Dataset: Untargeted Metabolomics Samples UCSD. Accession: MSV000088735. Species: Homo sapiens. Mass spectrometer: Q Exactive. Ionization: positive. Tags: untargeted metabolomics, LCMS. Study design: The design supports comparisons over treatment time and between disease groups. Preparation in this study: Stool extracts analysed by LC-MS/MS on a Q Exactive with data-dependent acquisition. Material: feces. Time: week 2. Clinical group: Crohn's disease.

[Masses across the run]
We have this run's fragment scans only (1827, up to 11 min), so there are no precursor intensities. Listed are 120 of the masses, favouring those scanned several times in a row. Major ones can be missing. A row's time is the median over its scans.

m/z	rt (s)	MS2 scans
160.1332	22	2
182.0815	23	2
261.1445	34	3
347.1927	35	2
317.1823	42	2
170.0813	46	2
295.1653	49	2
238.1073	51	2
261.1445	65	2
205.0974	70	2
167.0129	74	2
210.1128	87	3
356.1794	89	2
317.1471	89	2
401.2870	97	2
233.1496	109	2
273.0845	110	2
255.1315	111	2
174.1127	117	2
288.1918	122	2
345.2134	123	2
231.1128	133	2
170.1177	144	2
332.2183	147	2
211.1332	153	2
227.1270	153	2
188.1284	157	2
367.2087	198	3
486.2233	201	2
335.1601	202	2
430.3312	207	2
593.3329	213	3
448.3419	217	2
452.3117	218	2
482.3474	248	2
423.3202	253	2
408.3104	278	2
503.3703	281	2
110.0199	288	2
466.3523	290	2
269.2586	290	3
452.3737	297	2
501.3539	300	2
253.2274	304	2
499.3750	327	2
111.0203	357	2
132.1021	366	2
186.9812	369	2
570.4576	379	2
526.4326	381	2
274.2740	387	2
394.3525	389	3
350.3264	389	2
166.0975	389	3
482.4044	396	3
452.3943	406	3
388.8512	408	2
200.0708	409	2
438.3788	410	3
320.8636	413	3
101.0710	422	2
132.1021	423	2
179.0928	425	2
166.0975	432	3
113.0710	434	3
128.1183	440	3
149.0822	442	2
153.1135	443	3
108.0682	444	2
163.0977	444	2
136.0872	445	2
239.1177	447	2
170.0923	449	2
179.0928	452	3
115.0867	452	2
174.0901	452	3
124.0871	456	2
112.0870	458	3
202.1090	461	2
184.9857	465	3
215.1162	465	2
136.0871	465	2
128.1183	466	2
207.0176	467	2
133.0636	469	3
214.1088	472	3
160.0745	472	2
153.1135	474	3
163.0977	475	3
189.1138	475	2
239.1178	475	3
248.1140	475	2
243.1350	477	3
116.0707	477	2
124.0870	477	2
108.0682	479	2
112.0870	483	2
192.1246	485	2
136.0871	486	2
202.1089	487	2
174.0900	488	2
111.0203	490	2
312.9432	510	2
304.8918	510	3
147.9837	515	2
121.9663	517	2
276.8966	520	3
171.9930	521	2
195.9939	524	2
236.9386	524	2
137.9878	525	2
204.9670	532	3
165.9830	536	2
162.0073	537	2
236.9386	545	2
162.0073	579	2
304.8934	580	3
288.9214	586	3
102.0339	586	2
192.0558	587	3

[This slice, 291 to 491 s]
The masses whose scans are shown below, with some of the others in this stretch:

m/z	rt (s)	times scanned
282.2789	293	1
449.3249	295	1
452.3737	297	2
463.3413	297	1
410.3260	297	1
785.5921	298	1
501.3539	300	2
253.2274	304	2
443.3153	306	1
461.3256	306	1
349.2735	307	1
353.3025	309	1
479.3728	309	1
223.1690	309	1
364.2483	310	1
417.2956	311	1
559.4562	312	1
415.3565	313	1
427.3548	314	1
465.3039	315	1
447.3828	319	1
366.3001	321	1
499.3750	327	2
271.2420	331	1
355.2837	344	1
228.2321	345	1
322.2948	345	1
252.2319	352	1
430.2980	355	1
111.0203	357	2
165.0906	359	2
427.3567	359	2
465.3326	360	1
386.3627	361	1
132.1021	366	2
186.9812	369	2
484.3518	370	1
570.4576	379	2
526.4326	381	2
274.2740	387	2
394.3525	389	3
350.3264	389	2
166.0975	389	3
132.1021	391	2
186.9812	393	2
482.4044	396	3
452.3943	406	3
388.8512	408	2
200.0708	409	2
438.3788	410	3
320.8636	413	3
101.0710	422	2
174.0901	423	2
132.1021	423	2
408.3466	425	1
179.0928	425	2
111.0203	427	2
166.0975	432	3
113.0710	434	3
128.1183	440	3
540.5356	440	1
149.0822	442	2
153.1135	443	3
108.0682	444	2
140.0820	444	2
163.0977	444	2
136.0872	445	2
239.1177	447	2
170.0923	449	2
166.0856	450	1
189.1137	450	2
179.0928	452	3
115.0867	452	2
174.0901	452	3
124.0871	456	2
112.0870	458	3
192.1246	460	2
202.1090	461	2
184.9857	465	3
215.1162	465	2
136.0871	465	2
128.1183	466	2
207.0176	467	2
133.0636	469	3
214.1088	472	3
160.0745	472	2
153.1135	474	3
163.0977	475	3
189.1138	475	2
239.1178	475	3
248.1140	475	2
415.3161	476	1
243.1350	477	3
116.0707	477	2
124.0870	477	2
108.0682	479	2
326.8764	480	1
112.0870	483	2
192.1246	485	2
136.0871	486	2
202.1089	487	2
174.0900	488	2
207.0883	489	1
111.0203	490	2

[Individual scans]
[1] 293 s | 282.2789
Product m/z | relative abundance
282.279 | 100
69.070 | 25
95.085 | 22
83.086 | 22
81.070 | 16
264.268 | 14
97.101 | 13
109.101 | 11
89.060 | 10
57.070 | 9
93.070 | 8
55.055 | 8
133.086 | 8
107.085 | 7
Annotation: Ion formula C18H36NO+; adduct and structure open.
Annotated peaks:
- 55.055: C4H7+
- 57.070: C4H9+
- 69.070: C5H9+
- 81.070: C6H9+
- 83.086: C6H11+
- 93.070: C7H9+
- 95.085: C7H11+
- 97.101: C7H13+
- 107.085: C8H11+
- 109.101: C8H13+
- 264.268: C18H34N+
- 282.279: precursor

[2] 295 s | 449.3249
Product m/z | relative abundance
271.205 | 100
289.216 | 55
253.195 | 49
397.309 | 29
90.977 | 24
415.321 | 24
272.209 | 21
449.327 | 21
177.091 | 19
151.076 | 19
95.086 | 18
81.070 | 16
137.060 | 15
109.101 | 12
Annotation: Best ion formula, uncertain: C27H45O5+.
Annotated peaks:
- 81.070: C6H9+
- 95.086: C7H11+
- 109.101: C8H13+
- 137.060: C8H9O2+
- 151.076: C9H11O2+
- 177.091: C11H13O2+
- 271.205: C19H27O+
- 289.216: C19H29O2+
- 449.327: precursor

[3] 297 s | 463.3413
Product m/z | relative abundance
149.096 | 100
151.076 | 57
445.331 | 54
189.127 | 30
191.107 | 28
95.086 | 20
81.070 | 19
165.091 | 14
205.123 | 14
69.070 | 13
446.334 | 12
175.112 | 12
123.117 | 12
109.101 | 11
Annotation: Best ion formula, uncertain: C28H47O5+.
Annotated peaks:
- 69.070: C5H9+
- 81.070: C6H9+
- 95.086: C7H11+
- 109.101: C8H13+
- 123.117: C9H15+
- 149.096: C10H13O+
- 151.076: C9H11O2+
- 165.091: C10H13O2+
- 175.112: C12H15O+
- 189.127: C13H17O+
- 191.107: C12H15O2+
- 205.123: C13H17O2+
- 445.331: C28H45O4+

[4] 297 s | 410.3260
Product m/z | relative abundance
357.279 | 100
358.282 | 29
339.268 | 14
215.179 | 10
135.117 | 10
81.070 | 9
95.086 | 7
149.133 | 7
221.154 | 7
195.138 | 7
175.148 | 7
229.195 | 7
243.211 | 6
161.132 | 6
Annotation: Putatively Deoxycholic acid (C24H40O4, [M+NH4]+): CC(CCC(=O)O)C1CCC2C3CCC4CC(O)CCC4(C)C3CC(O)C12C Ambiguous: ChenoDeoxyCholic acid (CC(CCC(=O)O)C1CCC2C3C(O)CC4CC(O)CCC4(C)C3CCC12C) fits too. Belongs to Lipids and lipid-like molecules > Steroids and steroid derivatives.
Annotated peaks:
- 81.070: C6H9+
- 95.086: C7H11+
- 135.117: C10H15+
- 149.133: C11H17+
- 161.132: C12H17+
- 175.148: C13H19+
- 195.138: C12H19O2+
- 215.179: C16H23+
- 221.154: C14H21O2+
- 339.268: C24H35O+
- 357.279: C24H37O2+

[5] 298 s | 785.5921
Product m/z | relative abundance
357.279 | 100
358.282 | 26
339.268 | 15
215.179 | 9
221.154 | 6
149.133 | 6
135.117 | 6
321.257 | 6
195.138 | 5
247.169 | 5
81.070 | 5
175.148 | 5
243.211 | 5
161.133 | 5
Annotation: Comes out with scan 4, and together they fit one molecule, C24H40O4, as [M+NH4]+ there and [2M+H]+ here. So this ion is probably C48H81O8+.
Annotated peaks:
- 81.070: C6H9+
- 135.117: C10H15+
- 149.133: C11H17+
- 161.133: C12H17+
- 175.148: C13H19+
- 195.138: C12H19O2+
- 215.179: C16H23+
- 221.154: C14H21O2+
- 243.211: C18H27+
- 247.169: C16H23O2+
- 321.257: C24H33+
- 339.268: C24H35O+
- 357.279: C24H37O2+

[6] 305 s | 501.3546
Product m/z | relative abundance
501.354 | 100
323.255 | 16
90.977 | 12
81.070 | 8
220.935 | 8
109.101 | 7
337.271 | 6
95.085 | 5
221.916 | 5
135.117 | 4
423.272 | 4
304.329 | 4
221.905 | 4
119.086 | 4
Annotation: Ion C29H50NaO5+, likely [M+Na]+ of C29H50O5; structure open. Likely class: Prenol lipids. Another ion of the same compound would help confirm this.
Annotated peaks:
- 81.070: C6H9+
- 95.085: C7H11+
- 109.101: C8H13+
- 119.086: C9H11+
- 135.117: C10H15+
- 323.255: C18H36NaO3+
- 337.271: C19H38NaO3+
- 501.354: precursor

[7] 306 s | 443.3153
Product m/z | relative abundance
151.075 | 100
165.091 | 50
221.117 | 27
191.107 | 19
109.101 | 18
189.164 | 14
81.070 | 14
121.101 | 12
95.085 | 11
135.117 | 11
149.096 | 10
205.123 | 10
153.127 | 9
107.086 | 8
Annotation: Ion formula C28H43O4+; adduct and structure open. Likely class: Prenol lipids.
Annotated peaks:
- 81.070: C6H9+
- 95.085: C7H11+
- 107.086: C8H11+
- 109.101: C8H13+
- 121.101: C9H13+
- 135.117: C10H15+
- 149.096: C10H13O+
- 151.075: C9H11O2+
- 153.127: C10H17O+
- 165.091: C10H13O2+
- 189.164: C14H21+
- 191.107: C12H15O2+
- 205.123: C13H17O2+
- 221.117: C13H17O3+

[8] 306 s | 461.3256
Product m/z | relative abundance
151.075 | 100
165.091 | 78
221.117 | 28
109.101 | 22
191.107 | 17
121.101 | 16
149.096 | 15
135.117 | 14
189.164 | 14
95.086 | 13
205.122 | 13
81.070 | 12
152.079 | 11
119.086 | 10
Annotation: Ion formula C28H45O5+; adduct and structure open. Likely class: Prenol lipids.
Annotated peaks:
- 81.070: C6H9+
- 95.086: C7H11+
- 109.101: C8H13+
- 119.086: C9H11+
- 121.101: C9H13+
- 135.117: C10H15+
- 149.096: C10H13O+
- 151.075: C9H11O2+
- 165.091: C10H13O2+
- 189.164: C14H21+
- 191.107: C12H15O2+
- 205.122: C13H17O2+
- 221.117: C13H17O3+

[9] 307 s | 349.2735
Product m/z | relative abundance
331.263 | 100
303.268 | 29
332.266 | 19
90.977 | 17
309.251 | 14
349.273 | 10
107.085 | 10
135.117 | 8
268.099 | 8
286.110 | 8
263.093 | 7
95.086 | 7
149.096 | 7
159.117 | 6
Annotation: Ion formula C22H37O3+; adduct and structure open.
Annotated peaks:
- 95.086: C7H11+
- 107.085: C8H11+
- 135.117: C10H15+
- 149.096: C10H13O+
- 159.117: C12H15+
- 303.268: C21H35O+
- 331.263: C22H35O2+
- 349.273: precursor

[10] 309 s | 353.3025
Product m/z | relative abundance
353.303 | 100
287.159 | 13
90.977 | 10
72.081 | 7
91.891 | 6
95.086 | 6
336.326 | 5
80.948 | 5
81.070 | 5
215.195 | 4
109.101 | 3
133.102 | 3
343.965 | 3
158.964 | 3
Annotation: Small ions: 133.102 C10H13+, 109.101 C8H13+, 95.086 C7H11+, 81.070 C6H9+, 72.081 C4H10N+.

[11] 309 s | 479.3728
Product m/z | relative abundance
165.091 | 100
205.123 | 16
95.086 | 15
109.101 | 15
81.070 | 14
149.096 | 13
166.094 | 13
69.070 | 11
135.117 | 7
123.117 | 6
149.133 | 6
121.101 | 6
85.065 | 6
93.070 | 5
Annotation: Ion C29H51O5+, likely [M+H]+ of C29H50O5; structure open. Likely class: Prenol lipids.
Annotated peaks:
- 69.070: C5H9+
- 81.070: C6H9+
- 85.065: C5H9O+
- 93.070: C7H9+
- 95.086: C7H11+
- 109.101: C8H13+
- 121.101: C9H13+
- 123.117: C9H15+
- 135.117: C10H15+
- 149.096: C10H13O+
- 149.133: C11H17+
- 165.091: C10H13O2+
- 205.123: C13H17O2+

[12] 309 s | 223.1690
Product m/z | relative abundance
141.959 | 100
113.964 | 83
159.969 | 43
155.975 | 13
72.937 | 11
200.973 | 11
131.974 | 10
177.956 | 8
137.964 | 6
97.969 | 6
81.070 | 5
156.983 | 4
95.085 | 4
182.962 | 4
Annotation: Ion C14H23O2+, likely [M+H]+ of C14H22O2; structure open. Much of the strong signal is not assigned to this ion.

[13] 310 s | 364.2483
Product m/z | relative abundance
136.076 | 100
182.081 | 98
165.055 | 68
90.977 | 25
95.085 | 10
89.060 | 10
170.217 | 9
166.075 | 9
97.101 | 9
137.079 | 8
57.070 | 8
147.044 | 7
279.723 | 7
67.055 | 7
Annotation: [M+H]+ of C21H33NO4. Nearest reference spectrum N-Dodecanoyl-L-Tyrosine, CCCCCCCCCCCC(=O)NC(Cc1ccc(O)cc1)C(=O)O; the fit is partial, so an isomer is as likely. Chain, branch and double-bond positions are not determined. Compound class: Carboxylic acids and derivatives.
Annotated peaks:
- 57.070: C4H9+
- 67.055: C5H7+
- 95.085: C7H11+
- 136.076: C8H10NO+
- 147.044: C9H7O2+
- 165.055: C9H9O3+
- 182.081: C9H12NO3+

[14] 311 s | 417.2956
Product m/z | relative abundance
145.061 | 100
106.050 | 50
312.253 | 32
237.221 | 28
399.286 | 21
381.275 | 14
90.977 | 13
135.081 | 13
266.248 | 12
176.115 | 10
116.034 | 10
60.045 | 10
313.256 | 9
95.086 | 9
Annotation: Ion C21H41N2O6+, likely [M+H]+ of C21H40N2O6; structure open. Likely class: Carboxylic acids and derivatives.
Structure candidates for C21H40N2O6 [M+H]+, most likely first:
- CCCCCCCCCCCCCC(O)CC(=O)NCC(=O)NC(CO)C(=O)O (in silico) (0.15)
- CC(C)CCCCCCCCCCC(O)CC(=O)NCC(=O)NC(CO)C(=O)O (in silico) (0.06)
- other (0.79)
Annotated peaks:
- 60.045: C2H6NO+
- 95.086: C7H11+
- 106.050: C3H8NO3+
- 116.034: C4H6NO3+
- 135.081: C9H11O+
- 145.061: C5H9N2O3+
- 237.221: C16H29O+
- 266.248: C17H32NO+
- 312.253: C18H34NO3+
- 381.275: C21H37N2O4+
- 399.286: C21H39N2O5+

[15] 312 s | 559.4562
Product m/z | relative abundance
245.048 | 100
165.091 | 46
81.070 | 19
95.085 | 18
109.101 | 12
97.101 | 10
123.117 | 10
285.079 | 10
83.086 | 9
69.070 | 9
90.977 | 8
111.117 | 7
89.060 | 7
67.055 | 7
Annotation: Small ions: 123.117 C9H15+, 111.117 C8H15+, 109.101 C8H13+, 97.101 C7H13+, 95.085 C7H11+, 89.060 C4H9O2+, 83.086 C6H11+, 81.070 C6H9+, 69.070 C5H9+, 67.055 C5H7+.

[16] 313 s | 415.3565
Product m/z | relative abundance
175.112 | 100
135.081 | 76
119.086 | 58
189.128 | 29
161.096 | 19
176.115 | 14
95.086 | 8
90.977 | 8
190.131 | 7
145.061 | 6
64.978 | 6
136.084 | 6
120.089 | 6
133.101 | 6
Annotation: Ion formula C28H47O2+; adduct and structure open.
Annotated peaks:
- 95.086: C7H11+
- 119.086: C9H11+
- 133.101: C10H13+
- 135.081: C9H11O+
- 161.096: C11H13O+
- 175.112: C12H15O+
- 189.128: C13H17O+

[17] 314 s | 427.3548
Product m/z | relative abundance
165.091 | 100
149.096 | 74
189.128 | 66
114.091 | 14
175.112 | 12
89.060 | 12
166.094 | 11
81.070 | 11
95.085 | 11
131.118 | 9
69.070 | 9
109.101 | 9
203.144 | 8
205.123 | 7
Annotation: Best ion formula, uncertain: C29H47O2+.
Annotated peaks:
- 69.070: C5H9+
- 81.070: C6H9+
- 95.085: C7H11+
- 109.101: C8H13+
- 149.096: C10H13O+
- 165.091: C10H13O2+
- 175.112: C12H15O+
- 189.128: C13H17O+
- 203.144: C14H19O+
- 205.123: C13H17O2+

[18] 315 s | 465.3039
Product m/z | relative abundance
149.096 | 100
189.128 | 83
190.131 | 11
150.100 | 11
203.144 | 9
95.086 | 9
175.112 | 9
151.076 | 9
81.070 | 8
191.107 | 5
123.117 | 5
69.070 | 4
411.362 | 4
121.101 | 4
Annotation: Ion C27H45O4S+, likely [M+H-2H2O]+ of C27H48O6S; structure open. Likely class: Steroids and steroid derivatives. This scan alone may not settle the call.
Structure candidates, most likely first:
- CC(CCCC(C)C1CCC2C3C(O)CC4CC(O)CCC4(C)C3CCC12C)COS(=O)(=O)O as [M+H-2H2O]+ (in silico) (0.08)
- CC(C)=CCCC(C)C1CCC2C3CC=C4CC(OS(=O)(=O)O)CCC4(C)C3CCC12C as [M+H]+ (0.06)
- CC(C)C(CCC(C)C1CCC2C3C(O)CC4CC(O)CCC4(C)C3CCC12C)OS(=O)(=O)O as [M+H-2H2O]+ (0.04)
- other (0.82)
Annotated peaks:
- 69.070: C5H9+
- 81.070: C6H9+
- 95.086: C7H11+
- 123.117: C9H15+
- 149.096: C10H13O+
- 151.076: C9H11O2+
- 175.112: C12H15O+
- 189.128: C13H17O+
- 191.107: C12H15O2+
- 203.144: C14H19O+

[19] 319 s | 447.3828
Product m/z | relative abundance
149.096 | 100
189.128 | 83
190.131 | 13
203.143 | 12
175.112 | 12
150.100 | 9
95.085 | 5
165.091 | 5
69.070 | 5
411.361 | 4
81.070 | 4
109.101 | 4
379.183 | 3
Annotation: Ion C29H51O3+, likely [M+H]+ of C29H50O3; structure open. Likely class: Prenol lipids.
Annotated peaks:
- 69.070: C5H9+
- 95.085: C7H11+
- 149.096: C10H13O+
- 165.091: C10H13O2+
- 175.112: C12H15O+
- 189.128: C13H17O+
- 203.143: C14H19O+
- 411.361: C29H47O+

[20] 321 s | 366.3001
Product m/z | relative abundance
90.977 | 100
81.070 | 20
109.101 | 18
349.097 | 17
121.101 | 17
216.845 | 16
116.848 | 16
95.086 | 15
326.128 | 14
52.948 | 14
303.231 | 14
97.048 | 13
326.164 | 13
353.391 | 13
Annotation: Ion formula C22H40NO3+; adduct and structure open. Much of the strong signal is not assigned to this ion.

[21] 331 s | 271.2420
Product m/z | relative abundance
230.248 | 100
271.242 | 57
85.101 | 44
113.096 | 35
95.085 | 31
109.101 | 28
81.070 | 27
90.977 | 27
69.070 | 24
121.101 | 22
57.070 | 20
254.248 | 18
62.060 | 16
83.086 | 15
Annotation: Ion formula C20H31+; adduct and structure open.
Annotated peaks:
- 57.070: C4H9+
- 69.070: C5H9+
- 81.070: C6H9+
- 83.086: C6H11+
- 85.101: C6H13+
- 95.085: C7H11+
- 109.101: C8H13+
- 121.101: C9H13+
- 271.242: precursor

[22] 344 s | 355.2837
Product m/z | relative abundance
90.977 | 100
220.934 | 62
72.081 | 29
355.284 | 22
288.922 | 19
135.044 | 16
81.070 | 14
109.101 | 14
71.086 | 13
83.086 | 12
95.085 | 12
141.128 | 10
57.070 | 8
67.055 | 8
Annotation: Ion formula C21H39O4+; adduct and structure open. This scan alone may not settle the call. Much of the strong signal is not assigned to this ion.

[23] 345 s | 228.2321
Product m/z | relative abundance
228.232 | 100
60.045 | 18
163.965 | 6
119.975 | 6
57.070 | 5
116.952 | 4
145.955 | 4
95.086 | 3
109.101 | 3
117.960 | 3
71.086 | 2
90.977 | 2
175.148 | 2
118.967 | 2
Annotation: Ion C14H30NO+, likely [M+H]+ of C14H29NO; structure open. This scan alone may not settle the call.
Structure candidates for C14H29NO [M+H]+, most likely first:
- N-dodecylacetamide, CCCCCCCCCCCCNC(C)=O (0.39)
- other (0.61)
Annotated peaks:
- 57.070: C4H9+
- 60.045: C2H6NO+
- 71.086: C5H11+
- 95.086: C7H11+
- 109.101: C8H13+
- 228.232: precursor

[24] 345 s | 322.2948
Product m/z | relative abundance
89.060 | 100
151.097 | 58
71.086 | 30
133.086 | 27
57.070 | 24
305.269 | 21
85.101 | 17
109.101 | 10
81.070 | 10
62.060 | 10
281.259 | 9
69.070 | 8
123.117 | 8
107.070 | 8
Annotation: [M+NH4]+ of C17H36O4; a weak lead is 2-[2-(2-undecoxyethoxy)ethoxy]ethanol, CCCCCCCCCCCOCCOCCOCCO or something close to it. Likely class: Organooxygen compounds.
Annotated peaks:
- 57.070: C4H9+
- 69.070: C5H9+
- 71.086: C5H11+
- 81.070: C6H9+
- 85.101: C6H13+
- 107.070: C4H11O3+
- 109.101: C8H13+
- 123.117: C9H15+
- 151.097: C6H15O4+
- 305.269: C17H37O4+

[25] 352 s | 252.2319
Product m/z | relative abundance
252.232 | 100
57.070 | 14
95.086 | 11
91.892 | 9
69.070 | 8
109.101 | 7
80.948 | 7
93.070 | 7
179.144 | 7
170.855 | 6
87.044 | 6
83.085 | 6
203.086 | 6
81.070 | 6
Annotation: Best ion formula, uncertain: C16H30NO+.
Annotated peaks:
- 57.070: C4H9+
- 69.070: C5H9+
- 81.070: C6H9+
- 83.085: C6H11+
- 93.070: C7H9+
- 95.086: C7H11+
- 109.101: C8H13+
- 179.144: C12H19O+
- 252.232: precursor

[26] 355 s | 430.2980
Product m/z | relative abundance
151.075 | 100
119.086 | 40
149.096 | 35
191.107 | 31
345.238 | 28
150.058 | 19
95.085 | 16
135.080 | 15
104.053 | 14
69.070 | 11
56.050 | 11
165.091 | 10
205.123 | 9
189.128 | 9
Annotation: Small ions: 165.091 C10H13O2+, 149.096 C10H13O+, 135.080 C9H11O+, 119.086 C9H11+, 95.085 C7H11+, 69.070 C5H9+, 56.050 C3H6N+. Formula candidates: C23H44NO4S+ 0.49.

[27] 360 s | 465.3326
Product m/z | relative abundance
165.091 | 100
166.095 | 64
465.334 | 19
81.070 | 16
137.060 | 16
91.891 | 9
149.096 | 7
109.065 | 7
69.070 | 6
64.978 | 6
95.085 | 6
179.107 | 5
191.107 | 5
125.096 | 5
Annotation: Best ion formula, uncertain: C29H46NaO3+. Another ion of the same compound would help confirm this.
Annotated peaks:
- 69.070: C5H9+
- 81.070: C6H9+
- 95.085: C7H11+
- 109.065: C7H9O+
- 125.096: C8H13O+
- 137.060: C8H9O2+
- 149.096: C10H13O+
- 165.091: C10H13O2+
- 179.107: C11H15O2+
- 191.107: C12H15O2+
- 465.334: precursor

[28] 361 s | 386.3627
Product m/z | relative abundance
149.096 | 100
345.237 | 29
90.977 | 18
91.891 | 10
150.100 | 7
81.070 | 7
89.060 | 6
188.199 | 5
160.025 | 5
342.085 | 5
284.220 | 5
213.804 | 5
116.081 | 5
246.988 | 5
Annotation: Best ion formula, uncertain: C23H48NO3+.
Annotated peaks:
- 81.070: C6H9+
- 149.096: C10H13O+

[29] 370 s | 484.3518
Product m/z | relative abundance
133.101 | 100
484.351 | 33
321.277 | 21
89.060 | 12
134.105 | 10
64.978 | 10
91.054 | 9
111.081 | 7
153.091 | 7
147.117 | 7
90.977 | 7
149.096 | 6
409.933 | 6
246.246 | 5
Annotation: Small ions: 153.091 C9H13O2+, 149.096 C10H13O+, 147.117 C11H15+, 133.101 C10H13+, 111.081 C7H11O+, 91.054 C7H7+, 89.060 C4H9O2+.

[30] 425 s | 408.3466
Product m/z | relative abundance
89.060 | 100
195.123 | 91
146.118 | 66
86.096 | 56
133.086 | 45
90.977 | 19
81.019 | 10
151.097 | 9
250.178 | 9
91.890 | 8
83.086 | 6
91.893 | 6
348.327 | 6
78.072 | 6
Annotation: Best ion formula, uncertain: C25H46NO3+.
Annotated peaks:
- 83.086: C6H11+
- 86.096: C5H12N+
- 146.118: C7H16NO2+
- 348.327: C23H42NO+

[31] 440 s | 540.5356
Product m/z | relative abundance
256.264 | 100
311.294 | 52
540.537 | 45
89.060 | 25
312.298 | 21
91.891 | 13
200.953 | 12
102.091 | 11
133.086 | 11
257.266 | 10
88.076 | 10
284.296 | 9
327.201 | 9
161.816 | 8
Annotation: Best ion formula, uncertain: C34H70NO3+.
Annotated peaks:
- 88.076: C4H10NO+
- 102.091: C5H12NO+
- 256.264: C16H34NO+
- 284.296: C18H38NO+
- 311.294: C20H39O2+
- 540.537: precursor

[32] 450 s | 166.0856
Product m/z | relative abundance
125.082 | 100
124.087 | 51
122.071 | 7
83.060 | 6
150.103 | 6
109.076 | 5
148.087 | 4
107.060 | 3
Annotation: Small ions: 125.082 C5H9N4+, 124.087 C6H10N3+, 122.071 C6H8N3+.

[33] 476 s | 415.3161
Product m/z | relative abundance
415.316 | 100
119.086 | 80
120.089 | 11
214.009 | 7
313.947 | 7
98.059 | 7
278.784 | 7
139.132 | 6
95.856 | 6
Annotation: Small ions: 119.086 C9H11+. Formula candidates: C22H43N2O5+ 0.13.

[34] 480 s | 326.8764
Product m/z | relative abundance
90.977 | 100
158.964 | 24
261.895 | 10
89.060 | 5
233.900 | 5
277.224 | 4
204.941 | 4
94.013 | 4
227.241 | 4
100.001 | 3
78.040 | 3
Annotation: Probably not a sample metabolite as such: salt cluster ion, C2H6O6Cl2Na4K+.

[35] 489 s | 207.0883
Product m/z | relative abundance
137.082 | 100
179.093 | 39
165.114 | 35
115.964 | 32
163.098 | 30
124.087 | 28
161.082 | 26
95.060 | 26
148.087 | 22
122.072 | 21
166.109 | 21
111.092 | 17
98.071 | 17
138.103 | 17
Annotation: Best ion formula, uncertain: C9H11N4O2+.
Annotated peaks:
- 95.060: C5H7N2+
- 98.071: C4H8N3+
- 111.092: C6H11N2+
- 122.072: C6H8N3+
- 124.087: C6H10N3+
- 137.082: C6H9N4+
- 148.087: C8H10N3+
- 161.082: C8H9N4+
- 163.098: C8H11N4+
- 179.093: C8H11N4O+

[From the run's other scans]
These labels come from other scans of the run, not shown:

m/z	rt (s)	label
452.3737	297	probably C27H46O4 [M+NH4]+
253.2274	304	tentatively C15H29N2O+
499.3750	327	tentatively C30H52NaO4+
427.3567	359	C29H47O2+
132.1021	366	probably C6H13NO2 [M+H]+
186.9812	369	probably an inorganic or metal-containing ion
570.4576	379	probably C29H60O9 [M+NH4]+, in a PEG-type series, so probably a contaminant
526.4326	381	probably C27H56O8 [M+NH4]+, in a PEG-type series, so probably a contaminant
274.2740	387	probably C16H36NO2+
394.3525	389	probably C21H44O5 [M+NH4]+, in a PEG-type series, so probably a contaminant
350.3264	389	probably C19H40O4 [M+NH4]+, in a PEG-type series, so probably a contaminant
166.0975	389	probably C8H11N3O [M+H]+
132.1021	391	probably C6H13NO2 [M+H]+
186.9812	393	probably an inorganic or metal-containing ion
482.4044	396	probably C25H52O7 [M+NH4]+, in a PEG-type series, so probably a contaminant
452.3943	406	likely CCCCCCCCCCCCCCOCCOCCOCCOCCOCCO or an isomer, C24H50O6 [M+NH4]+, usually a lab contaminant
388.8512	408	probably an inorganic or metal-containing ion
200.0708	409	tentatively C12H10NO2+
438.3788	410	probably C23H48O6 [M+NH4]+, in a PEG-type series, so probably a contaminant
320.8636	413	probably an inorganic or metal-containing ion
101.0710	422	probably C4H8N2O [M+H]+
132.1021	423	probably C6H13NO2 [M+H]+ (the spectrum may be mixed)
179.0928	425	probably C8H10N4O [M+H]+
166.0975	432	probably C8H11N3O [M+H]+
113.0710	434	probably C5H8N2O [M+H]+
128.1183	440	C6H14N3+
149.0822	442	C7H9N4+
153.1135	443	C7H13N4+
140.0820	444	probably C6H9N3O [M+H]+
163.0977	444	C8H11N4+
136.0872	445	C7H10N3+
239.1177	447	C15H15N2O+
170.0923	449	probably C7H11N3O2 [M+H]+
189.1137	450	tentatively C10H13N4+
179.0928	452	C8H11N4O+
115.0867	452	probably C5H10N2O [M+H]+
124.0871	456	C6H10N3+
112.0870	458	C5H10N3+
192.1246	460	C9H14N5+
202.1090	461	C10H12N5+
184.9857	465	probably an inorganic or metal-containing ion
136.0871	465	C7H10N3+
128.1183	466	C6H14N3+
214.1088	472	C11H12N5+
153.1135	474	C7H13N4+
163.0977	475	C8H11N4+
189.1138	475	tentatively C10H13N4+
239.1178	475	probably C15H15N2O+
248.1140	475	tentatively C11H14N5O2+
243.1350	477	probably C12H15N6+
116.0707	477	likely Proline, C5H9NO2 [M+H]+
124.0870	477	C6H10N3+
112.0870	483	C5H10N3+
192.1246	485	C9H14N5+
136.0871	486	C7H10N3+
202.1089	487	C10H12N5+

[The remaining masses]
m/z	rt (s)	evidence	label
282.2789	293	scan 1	C18H36NO+
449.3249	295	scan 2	tentatively C27H45O5+
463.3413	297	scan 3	tentatively C28H47O5+
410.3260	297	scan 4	putatively Deoxycholic acid or an isomer, C24H40O4 [M+NH4]+
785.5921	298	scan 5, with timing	probably [2M+H]+ of the molecule that gives 410.3260 (putatively Deoxycholic acid or an isomer)
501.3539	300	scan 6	probably C29H50O5 [M+Na]+
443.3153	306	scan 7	C28H43O4+
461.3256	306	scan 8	C28H45O5+
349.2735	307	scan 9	C22H37O3+
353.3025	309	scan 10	unknown
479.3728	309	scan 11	probably C29H50O5 [M+H]+
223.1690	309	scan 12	probably C14H22O2 [M+H]+ (the spectrum may be mixed)
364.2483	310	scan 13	tentatively N-Dodecanoyl-L-Tyrosine or an isomer, C21H33NO4 [M+H]+
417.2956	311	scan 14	probably C21H40N2O6 [M+H]+
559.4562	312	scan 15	unknown
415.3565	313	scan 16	C28H47O2+
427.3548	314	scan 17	tentatively C29H47O2+
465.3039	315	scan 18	probably C27H48O6S [M+H-2H2O]+
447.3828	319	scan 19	probably C29H50O3 [M+H]+
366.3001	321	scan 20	probably C22H40NO3+ (the spectrum may be mixed)
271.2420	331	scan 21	C20H31+
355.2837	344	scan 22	probably C21H39O4+ (the spectrum may be mixed)
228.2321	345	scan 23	probably C14H29NO [M+H]+
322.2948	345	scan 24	tentatively 2-[2-(2-undecoxyethoxy)ethoxy]ethanol or an isomer, C17H36O4 [M+NH4]+, usually a lab contaminant
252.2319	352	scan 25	tentatively C16H30NO+
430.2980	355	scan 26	unknown
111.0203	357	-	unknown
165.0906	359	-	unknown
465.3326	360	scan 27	tentatively C29H46NaO3+
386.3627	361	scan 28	tentatively C23H48NO3+
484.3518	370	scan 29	unknown
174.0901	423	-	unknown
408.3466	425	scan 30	tentatively C25H46NO3+
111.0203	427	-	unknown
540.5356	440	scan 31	tentatively C34H70NO3+
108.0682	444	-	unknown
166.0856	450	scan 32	unknown
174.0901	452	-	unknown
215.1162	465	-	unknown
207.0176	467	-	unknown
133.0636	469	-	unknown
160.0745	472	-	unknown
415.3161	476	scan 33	unknown
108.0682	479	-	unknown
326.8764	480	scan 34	probably a salt cluster ion
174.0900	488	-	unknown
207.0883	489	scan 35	tentatively C9H11N4O2+
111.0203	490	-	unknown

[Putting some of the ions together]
- At 297 s, 2 masses probably come from one molecule, putatively Deoxycholic acid or an isomer (C24H40O4): 410.3260 [M+NH4]+ and 785.5921 [2M+H]+.